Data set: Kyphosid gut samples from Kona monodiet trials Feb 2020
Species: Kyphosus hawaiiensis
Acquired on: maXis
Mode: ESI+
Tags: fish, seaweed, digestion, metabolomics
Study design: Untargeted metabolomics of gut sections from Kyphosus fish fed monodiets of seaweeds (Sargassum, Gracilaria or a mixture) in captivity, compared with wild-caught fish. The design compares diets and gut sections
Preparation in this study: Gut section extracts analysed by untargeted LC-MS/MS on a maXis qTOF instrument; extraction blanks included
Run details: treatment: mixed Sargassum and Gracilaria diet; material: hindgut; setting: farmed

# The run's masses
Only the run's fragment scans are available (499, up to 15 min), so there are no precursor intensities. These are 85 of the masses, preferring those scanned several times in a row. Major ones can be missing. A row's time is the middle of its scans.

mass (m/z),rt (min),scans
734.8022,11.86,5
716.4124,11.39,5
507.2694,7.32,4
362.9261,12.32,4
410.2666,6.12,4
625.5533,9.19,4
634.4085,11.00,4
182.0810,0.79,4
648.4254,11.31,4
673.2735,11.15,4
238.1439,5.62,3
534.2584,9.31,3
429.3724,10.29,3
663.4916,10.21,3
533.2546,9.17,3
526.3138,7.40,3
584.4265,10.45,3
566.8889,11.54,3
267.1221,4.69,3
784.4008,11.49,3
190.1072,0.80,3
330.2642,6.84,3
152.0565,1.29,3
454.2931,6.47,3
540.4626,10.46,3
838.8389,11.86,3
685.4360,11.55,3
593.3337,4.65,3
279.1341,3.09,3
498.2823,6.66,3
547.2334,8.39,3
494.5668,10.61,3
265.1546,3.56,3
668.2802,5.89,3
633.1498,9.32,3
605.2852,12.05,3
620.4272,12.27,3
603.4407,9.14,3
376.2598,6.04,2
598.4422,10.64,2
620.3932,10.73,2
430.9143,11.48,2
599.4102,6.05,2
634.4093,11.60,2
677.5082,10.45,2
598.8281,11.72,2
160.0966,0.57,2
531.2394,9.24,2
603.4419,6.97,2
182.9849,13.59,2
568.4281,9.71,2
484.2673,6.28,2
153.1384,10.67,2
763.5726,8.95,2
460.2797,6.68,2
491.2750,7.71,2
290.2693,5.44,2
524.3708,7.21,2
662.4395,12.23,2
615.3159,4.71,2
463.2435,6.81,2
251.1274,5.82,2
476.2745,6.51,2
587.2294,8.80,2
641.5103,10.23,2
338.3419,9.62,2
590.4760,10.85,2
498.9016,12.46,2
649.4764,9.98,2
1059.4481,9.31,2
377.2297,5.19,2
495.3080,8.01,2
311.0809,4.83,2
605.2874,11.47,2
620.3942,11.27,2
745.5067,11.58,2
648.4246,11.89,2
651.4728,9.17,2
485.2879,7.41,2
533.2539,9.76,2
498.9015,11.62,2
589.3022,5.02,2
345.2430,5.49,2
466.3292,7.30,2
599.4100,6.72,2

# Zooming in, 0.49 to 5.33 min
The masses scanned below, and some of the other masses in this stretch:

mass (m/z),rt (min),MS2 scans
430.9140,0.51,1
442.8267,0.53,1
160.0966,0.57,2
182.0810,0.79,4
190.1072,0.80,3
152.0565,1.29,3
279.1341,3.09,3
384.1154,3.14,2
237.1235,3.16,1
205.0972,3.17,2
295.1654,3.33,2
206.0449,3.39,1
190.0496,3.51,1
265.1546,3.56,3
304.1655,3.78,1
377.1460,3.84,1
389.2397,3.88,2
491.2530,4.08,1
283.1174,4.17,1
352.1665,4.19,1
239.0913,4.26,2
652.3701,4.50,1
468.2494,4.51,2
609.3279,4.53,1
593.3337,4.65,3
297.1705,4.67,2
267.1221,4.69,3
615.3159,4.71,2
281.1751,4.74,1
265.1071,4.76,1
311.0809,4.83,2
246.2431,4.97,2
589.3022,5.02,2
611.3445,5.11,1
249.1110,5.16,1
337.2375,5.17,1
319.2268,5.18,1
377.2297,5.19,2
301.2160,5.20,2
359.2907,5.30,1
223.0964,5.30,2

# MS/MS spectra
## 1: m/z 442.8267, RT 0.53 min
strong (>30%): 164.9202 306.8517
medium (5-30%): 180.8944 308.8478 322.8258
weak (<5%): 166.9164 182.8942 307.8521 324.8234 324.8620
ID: Reads as inorganic or metal-containing ion.

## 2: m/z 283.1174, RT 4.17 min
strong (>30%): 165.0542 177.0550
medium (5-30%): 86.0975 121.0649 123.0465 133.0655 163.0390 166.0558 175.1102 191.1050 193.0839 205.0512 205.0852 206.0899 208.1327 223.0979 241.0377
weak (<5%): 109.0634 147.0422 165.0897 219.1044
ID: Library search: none. Tentative formulas, best first: C14H19O6+ 0.43. Fragments with one fitting formula: 121.0649 C8H9O+.

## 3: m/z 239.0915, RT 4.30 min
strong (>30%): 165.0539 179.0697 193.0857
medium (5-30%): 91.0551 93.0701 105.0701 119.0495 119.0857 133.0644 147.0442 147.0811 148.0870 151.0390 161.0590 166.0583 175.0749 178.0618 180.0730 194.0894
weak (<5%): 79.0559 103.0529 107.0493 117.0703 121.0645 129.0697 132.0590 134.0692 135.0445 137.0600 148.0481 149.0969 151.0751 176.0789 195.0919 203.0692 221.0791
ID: Likely formula C12H14O5 ([M+H]+, ion C12H15O5+).
Peak formulas, by exact mass: 91.0551 C7H7+; 93.0701 C7H9+; 105.0701 C8H9+; 119.0495 C8H7O+; 119.0857 C9H11+; 133.0644 C9H9O+; 147.0442 C9H7O2+ loss of C3H8O3; 147.0811 C10H11O+ loss of C2H4O4; 151.0390 C8H7O3+ loss of C4H8O2; 161.0590 C10H9O2+ loss of C2H6O3; 165.0539 C9H9O3+ loss of C3H6O2; 175.0749 C11H11O2+ loss of CH2O2 + H2O; 178.0618 C10H10O3+•; 179.0697 C10H11O3+ loss of C2H4O2; 193.0857 C11H13O3+ loss of CH2O2

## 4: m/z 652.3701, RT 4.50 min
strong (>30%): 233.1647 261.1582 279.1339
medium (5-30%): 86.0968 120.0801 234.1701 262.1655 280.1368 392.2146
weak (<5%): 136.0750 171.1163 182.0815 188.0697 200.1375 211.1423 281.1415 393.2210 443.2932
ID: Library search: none. No confident formula. Fragments with one fitting formula: 120.0801 C8H10N+, 86.0968 C5H12N+.

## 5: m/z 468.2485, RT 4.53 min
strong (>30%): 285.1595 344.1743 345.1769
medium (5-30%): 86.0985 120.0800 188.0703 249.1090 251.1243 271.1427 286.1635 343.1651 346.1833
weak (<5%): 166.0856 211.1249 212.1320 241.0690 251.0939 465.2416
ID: Ion formula C26H34N3O5+; adduct and structure open. May be an in-source fragment.
Peak formulas, by exact mass: 120.0800 C8H10N+; 188.0703 C11H10NO2+; 285.1595 C17H21N2O2+; 343.1651 C19H23N2O4+; 344.1743 C19H24N2O4+•

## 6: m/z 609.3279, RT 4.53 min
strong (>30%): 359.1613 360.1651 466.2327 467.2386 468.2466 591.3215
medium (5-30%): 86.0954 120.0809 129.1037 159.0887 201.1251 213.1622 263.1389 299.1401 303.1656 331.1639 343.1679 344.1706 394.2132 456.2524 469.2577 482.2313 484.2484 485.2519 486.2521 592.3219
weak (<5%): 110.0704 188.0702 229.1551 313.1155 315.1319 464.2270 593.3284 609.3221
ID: Likely formula C33H44N4O7 ([M+H]+, ion C33H45N4O7+). Likely class: Tetrapyrroles and derivatives.
Peak formulas, by exact mass: 86.0954 C5H12N+; 110.0704 C5H8N3+; 120.0809 C8H10N+; 188.0702 C11H10NO2+; 229.1551 C11H21N2O3+; 263.1389 C14H19N2O3+; 299.1401 C17H19N2O3+; 303.1656 C12H23N4O5+; 331.1639 C18H23N2O4+; 344.1706 C16H26NO7+; 359.1613 C19H23N2O5+; 360.1651 C14H24N4O7+•; 394.2132 C23H28N3O3+; 456.2524 C30H34NO3+; 466.2327 C26H32N3O5+; 469.2577 C28H37O6+; 482.2313 C31H32NO4+; 484.2484 C31H34NO4+; 609.3221 precursor

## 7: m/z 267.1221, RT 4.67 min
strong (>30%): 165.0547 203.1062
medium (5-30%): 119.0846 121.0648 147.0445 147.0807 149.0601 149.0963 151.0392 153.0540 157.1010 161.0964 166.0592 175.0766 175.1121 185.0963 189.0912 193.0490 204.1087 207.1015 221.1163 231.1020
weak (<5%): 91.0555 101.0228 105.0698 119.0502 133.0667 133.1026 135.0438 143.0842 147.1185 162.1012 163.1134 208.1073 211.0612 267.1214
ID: Ion formula C14H19O5+; adduct and structure open.
Peak formulas, by exact mass: 101.0228 C4H5O3+; 105.0698 C8H9+; 119.0846 C9H11+; 121.0648 C8H9O+; 135.0438 C8H7O2+; 147.0445 C9H7O2+; 147.0807 C10H11O+; 149.0601 C9H9O2+; 149.0963 C10H13O+; 151.0392 C8H7O3+; 153.0540 C8H9O3+; 157.1010 C12H13+; 161.0964 C11H13O+; 165.0547 C9H9O3+; 175.1121 C12H15O+ loss of C2H4O4; 185.0963 C13H13O+; 189.0912 C12H13O2+ loss of C2H6O3; 193.0490 C10H9O4+ loss of C4H10O; 203.1062 C13H15O2+ loss of CH2O2 + H2O; 207.1015 C12H15O3+ loss of C2H4O2; 221.1163 C13H17O3+ loss of CH2O2; 231.1020 C14H15O3+ loss of 2 H2O; 267.1214 precursor

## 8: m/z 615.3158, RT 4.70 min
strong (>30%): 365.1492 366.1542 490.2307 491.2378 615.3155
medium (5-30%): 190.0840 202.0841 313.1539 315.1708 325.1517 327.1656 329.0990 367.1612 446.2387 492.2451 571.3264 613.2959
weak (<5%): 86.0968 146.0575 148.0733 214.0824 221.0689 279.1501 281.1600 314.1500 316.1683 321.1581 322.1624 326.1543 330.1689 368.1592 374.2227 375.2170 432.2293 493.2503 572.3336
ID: Tentatively Urobilinogen, CCC1=C(C)C(Cc2[nH]c(Cc3[nH]c(CC4NC(=O)C(C)=C4CC)c(C)c3CCC(=O)O)c(CCC(=O)O)c2C)NC1=O (C33H44N4O6, [M+Na]+). Likely class: Tetrapyrroles and derivatives.
Peak formulas, by exact mass: 86.0968 C5H12N+; 146.0575 C7H9NNaO+; 148.0733 C7H11NNaO+; 190.0840 C9H13NNaO2+; 202.0841 C10H13NNaO2+; 214.0824 C8H12N3O4+; 221.0689 C12H10N2NaO+; 279.1501 C18H19N2O+; 281.1600 C13H21N4O3+; 313.1539 C18H21N2O3+; 314.1500 C17H20N3O3+; 321.1581 C18H22N2NaO2+; 322.1624 C15H25NNaO5+; 327.1656 C14H23N4O5+; 329.0990 C16H18NaO6+; 365.1492 C21H21N2O4+; 374.2227 C24H28N3O+; 446.2387 C22H35N2NaO6+•; 490.2307 C26H33N3NaO5+; 491.2378 C26H34N3NaO5+•; 492.2451 C26H35N3NaO5+; 571.3264 C32H44N4NaO4+ loss of CO2; 615.3155 precursor
Structure candidates for C33H44N4O6 [M+Na]+, most likely first: Urobilinogen, CCC1=C(C)C(Cc2[nH]c(Cc3[nH]c(CC4NC(=O)C(C)=C4CC)c(C)c3CCC(=O)O)c(CCC(=O)O)c2C)NC1=O 0.60; CCC1=C(C)C(Cc2[nH]c(Cc3[nH]c(CC4NC(=O)C(CC)=C4C)c(C)c3CCC(=O)O)c(CCC(=O)O)c2C)NC1=O 0.05; not listed 0.35

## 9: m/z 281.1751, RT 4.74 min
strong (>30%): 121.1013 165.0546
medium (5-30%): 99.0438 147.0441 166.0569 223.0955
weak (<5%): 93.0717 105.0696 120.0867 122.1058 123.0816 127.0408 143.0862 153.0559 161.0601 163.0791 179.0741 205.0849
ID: Tentative composition C16H25O4+.
Peak formulas, by exact mass: 99.0438 C5H7O2+; 105.0696 C8H9+; 121.1013 C9H13+; 147.0441 C9H7O2+; 165.0546 C9H9O3+; 223.0955 C12H15O4+ loss of C4H10

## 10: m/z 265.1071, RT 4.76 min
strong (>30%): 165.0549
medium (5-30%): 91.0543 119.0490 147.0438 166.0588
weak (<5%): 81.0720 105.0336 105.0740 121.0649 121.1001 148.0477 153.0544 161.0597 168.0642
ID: Likely formula C14H16O5 ([M+H]+, ion C14H17O5+).
Peak formulas, by exact mass: 91.0543 C7H7+; 119.0490 C8H7O+; 147.0438 C9H7O2+; 165.0549 C9H9O3+

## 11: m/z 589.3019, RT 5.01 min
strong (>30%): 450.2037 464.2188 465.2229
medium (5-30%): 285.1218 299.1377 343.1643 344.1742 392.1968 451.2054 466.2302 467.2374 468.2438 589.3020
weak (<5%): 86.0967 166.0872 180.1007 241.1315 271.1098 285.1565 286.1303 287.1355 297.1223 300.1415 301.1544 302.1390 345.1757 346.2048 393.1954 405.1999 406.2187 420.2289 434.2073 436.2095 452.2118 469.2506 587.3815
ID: Likely formula C33H40N4O6 ([M+H]+, ion C33H41N4O6+). Likely class: Tetrapyrroles and derivatives.
Peak formulas, by exact mass: 297.1223 C17H17N2O3+; 299.1377 C17H19N2O3+; 343.1643 C19H23N2O4+; 344.1742 C22H22N3O+; 392.1968 C23H26N3O3+; 464.2188 C26H30N3O5+; 589.3020 precursor
Structure candidates for C33H40N4O6 [M+H]+, most likely first: CC=C1C(=CC2=NC(=Cc3[nH]c(CC4NC(=O)C(CC)=C4C)c(C)c3CCC(=O)O)C(CCC(=O)O)=C2C)NC(=O)C1C (in silico) 0.13; not listed 0.87

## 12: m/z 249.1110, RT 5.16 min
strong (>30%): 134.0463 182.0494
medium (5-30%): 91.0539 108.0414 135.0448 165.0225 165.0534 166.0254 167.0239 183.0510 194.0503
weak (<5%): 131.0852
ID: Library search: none. No confident formula. Fragments with one fitting formula: 134.0463 C5H4N5+, 91.0539 C7H7+.

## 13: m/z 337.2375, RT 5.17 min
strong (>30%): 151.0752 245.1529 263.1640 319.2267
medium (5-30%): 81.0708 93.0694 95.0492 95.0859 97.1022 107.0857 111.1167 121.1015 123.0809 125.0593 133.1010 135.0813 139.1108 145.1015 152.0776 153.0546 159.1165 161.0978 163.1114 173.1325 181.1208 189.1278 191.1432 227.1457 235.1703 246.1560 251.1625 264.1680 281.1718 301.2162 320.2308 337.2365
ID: Ion formula C20H33O4+; adduct and structure open.
Peak formulas, by exact mass: 81.0708 C6H9+; 93.0694 C7H9+; 95.0492 C6H7O+; 95.0859 C7H11+; 107.0857 C8H11+; 111.1167 C8H15+; 121.1015 C9H13+; 123.0809 C8H11O+; 125.0593 C7H9O2+; 133.1010 C10H13+; 135.0813 C9H11O+; 139.1108 C9H15O+; 145.1015 C11H13+; 151.0752 C9H11O2+; 153.0546 C8H9O3+; 159.1165 C12H15+; 163.1114 C11H15O+; 173.1325 C13H17+; 189.1278 C13H17O+; 191.1432 C13H19O+; 235.1703 C15H23O2+; 263.1640 C16H23O3+ loss of C4H10O; 301.2162 C20H29O2+ loss of 2 H2O; 319.2267 C20H31O3+ loss of H2O; 337.2365 precursor

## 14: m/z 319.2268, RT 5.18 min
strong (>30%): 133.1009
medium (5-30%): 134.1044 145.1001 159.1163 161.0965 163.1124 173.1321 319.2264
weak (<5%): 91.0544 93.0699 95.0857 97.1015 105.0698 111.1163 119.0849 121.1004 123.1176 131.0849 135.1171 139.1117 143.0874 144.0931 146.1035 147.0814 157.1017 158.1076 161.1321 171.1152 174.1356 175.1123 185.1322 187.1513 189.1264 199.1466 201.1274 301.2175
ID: Ion formula C20H31O3+; adduct and structure open.
Peak formulas, by exact mass: 133.1009 C10H13+; 139.1117 C9H15O+; 159.1163 C12H15+; 161.0965 C11H13O+; 163.1124 C11H15O+; 173.1321 C13H17+; 189.1264 C13H17O+; 319.2264 precursor

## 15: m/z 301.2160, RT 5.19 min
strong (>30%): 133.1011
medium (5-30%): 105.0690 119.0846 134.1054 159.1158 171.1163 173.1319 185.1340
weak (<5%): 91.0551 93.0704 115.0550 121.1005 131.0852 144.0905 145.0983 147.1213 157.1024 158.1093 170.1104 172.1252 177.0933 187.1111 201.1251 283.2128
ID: Ion formula C20H29O2+; adduct and structure open. Likely class: Prenol lipids.
Peak formulas, by exact mass: 105.0690 C8H9+; 119.0846 C9H11+; 133.1011 C10H13+; 171.1163 C13H15+; 173.1319 C13H17+

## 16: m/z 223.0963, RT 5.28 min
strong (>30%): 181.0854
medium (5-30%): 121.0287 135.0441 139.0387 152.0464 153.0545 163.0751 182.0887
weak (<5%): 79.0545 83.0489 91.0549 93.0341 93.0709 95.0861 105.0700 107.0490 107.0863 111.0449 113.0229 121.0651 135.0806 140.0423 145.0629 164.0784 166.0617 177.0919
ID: Ion formula C12H15O4+; adduct and structure open. Likely class: Fatty Acyls.
Peak formulas, by exact mass: 121.0287 C7H5O2+; 135.0441 C8H7O2+ loss of C4H8O2; 139.0387 C7H7O3+ loss of C5H8O; 152.0464 C8H8O3+•; 153.0545 C8H9O3+ loss of C4H6O; 163.0751 C10H11O2+ loss of C2H4O2; 181.0854 C10H13O3+ loss of C2H2O

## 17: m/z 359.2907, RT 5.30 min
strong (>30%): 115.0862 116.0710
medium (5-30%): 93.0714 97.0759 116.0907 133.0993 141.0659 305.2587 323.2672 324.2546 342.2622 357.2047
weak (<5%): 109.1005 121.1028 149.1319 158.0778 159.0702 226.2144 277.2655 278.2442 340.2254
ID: Tentatively 3-hydroxytetradecanoyl ornithine, CCCCCCCCCCCC(O)CC(=O)NC(CCCN)C(=O)O or a related isomer (C19H38N2O4, [M+H]+). Likely class: Carboxylic acids and derivatives.
Peak formulas, by exact mass: 97.0759 C5H9N2+; 109.1005 C8H13+; 115.0862 C5H11N2O+; 116.0710 C5H10NO2+; 141.0659 C6H9N2O2+; 149.1319 C11H17+; 305.2587 C19H33N2O+ loss of 3 H2O; 324.2546 C19H34NO3+ loss of H2O + NH3; 342.2622 C19H36NO4+ loss of NH3

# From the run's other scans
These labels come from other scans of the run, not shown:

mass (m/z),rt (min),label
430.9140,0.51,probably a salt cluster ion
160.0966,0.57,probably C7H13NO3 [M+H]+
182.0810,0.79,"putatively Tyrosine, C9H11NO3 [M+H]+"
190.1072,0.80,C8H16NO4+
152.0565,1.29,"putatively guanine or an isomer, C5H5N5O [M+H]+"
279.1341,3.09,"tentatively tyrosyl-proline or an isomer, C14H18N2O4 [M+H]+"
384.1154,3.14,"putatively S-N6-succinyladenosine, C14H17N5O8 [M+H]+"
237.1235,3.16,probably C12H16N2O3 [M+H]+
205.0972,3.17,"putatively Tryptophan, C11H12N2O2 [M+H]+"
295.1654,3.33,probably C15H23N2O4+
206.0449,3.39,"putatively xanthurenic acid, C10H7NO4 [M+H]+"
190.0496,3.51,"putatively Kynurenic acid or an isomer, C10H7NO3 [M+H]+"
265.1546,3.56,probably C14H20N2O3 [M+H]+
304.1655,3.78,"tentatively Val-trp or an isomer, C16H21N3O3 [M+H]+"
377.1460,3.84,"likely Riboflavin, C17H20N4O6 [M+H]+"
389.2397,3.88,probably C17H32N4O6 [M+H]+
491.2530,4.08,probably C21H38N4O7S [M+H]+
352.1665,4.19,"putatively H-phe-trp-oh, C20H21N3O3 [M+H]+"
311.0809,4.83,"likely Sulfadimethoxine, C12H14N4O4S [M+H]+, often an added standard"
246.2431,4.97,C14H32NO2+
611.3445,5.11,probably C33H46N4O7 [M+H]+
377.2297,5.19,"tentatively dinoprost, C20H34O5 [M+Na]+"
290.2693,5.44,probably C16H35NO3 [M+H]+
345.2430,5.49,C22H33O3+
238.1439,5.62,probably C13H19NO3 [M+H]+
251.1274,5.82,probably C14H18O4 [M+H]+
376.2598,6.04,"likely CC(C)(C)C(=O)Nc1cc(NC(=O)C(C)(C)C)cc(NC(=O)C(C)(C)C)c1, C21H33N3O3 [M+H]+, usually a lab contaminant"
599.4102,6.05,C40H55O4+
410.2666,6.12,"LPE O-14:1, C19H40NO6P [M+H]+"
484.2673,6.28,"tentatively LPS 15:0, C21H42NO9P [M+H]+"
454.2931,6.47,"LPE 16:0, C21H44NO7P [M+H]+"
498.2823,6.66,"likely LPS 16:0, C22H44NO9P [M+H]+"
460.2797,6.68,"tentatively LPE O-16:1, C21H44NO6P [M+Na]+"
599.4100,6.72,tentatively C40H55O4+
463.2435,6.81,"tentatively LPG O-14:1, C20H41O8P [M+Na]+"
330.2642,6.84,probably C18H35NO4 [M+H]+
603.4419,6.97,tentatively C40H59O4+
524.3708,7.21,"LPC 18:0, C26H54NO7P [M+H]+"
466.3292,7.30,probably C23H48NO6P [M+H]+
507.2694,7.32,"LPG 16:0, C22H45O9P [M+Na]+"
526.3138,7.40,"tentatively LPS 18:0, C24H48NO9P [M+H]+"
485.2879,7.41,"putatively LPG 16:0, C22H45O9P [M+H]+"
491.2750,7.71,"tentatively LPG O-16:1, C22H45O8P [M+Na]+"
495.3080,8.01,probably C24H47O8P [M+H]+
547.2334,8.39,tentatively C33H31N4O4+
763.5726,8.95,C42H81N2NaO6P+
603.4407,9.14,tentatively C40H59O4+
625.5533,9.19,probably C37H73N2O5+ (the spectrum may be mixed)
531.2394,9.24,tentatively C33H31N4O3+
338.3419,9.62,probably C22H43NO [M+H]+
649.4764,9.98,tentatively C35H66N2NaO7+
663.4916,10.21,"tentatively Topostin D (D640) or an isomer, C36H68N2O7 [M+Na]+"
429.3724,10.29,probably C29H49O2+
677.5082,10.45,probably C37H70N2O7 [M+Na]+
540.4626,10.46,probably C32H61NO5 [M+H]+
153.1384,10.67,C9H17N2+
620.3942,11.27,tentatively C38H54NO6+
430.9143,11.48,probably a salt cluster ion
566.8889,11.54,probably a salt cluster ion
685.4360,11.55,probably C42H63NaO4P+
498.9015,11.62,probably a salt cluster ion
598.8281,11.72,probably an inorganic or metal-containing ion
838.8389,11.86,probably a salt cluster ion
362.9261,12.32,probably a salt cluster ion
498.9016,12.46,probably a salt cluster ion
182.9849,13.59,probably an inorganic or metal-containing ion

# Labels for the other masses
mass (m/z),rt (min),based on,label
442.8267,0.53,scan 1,probably an inorganic or metal-containing ion
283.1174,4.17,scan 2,unlabelled
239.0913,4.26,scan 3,probably C12H14O5 [M+H]+
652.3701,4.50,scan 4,unlabelled
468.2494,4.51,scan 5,probably C26H34N3O5+
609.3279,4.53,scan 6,probably C33H44N4O7 [M+H]+
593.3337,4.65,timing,probably [M+H]+ of the molecule that gives 615.3159 (tentatively Urobilinogen)
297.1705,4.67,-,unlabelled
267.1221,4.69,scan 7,C14H19O5+
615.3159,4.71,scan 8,"tentatively Urobilinogen, C33H44N4O6 [M+Na]+"
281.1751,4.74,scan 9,tentatively C16H25O4+
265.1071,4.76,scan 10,probably C14H16O5 [M+H]+
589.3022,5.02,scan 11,probably C33H40N4O6 [M+H]+
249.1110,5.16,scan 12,unlabelled
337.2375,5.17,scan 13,C20H33O4+
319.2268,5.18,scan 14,C20H31O3+
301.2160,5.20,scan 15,C20H29O2+
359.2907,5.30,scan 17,"tentatively 3-hydroxytetradecanoyl ornithine or an isomer, C19H38N2O4 [M+H]+"
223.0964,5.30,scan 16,C12H15O4+
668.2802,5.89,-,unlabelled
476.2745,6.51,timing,probably [M+Na]+ of the molecule that gives 454.2931 (LPE 16:0)
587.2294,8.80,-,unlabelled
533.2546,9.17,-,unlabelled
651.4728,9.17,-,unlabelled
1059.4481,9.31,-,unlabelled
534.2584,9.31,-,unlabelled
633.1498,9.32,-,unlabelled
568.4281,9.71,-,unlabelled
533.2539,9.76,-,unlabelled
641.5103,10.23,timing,probably [M+H]+ of the molecule that gives 663.4916 (tentatively Topostin D (D640) or an isomer)
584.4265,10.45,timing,probably [M+2Na-H]+ of the molecule that gives 540.4626 (C32H61NO5)
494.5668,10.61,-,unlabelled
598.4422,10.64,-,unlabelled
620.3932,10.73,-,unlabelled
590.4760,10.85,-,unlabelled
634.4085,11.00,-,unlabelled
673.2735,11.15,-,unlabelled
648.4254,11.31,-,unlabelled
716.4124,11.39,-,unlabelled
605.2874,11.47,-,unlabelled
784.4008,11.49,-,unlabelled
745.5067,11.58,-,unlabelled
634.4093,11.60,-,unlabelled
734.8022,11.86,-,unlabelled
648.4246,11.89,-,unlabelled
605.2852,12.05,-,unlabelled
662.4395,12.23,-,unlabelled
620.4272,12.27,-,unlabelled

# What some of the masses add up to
- At 4.71 min, 2 masses probably come from one molecule, tentatively Urobilinogen (C33H44N4O6): 615.3159 [M+Na]+ and 593.3337 [M+H]+.
- At 6.47 min, 2 masses probably come from one molecule, LPE 16:0 (C21H44NO7P): 454.2931 [M+H]+ and 476.2745 [M+Na]+.
- At 10.21 min, 2 masses probably come from one molecule, tentatively Topostin D (D640) or an isomer (C36H68N2O7): 663.4916 [M+Na]+ and 641.5103 [M+H]+.
- At 10.46 min, 2 masses probably come from one molecule, C32H61NO5: 540.4626 [M+H]+ and 584.4265 [M+2Na-H]+.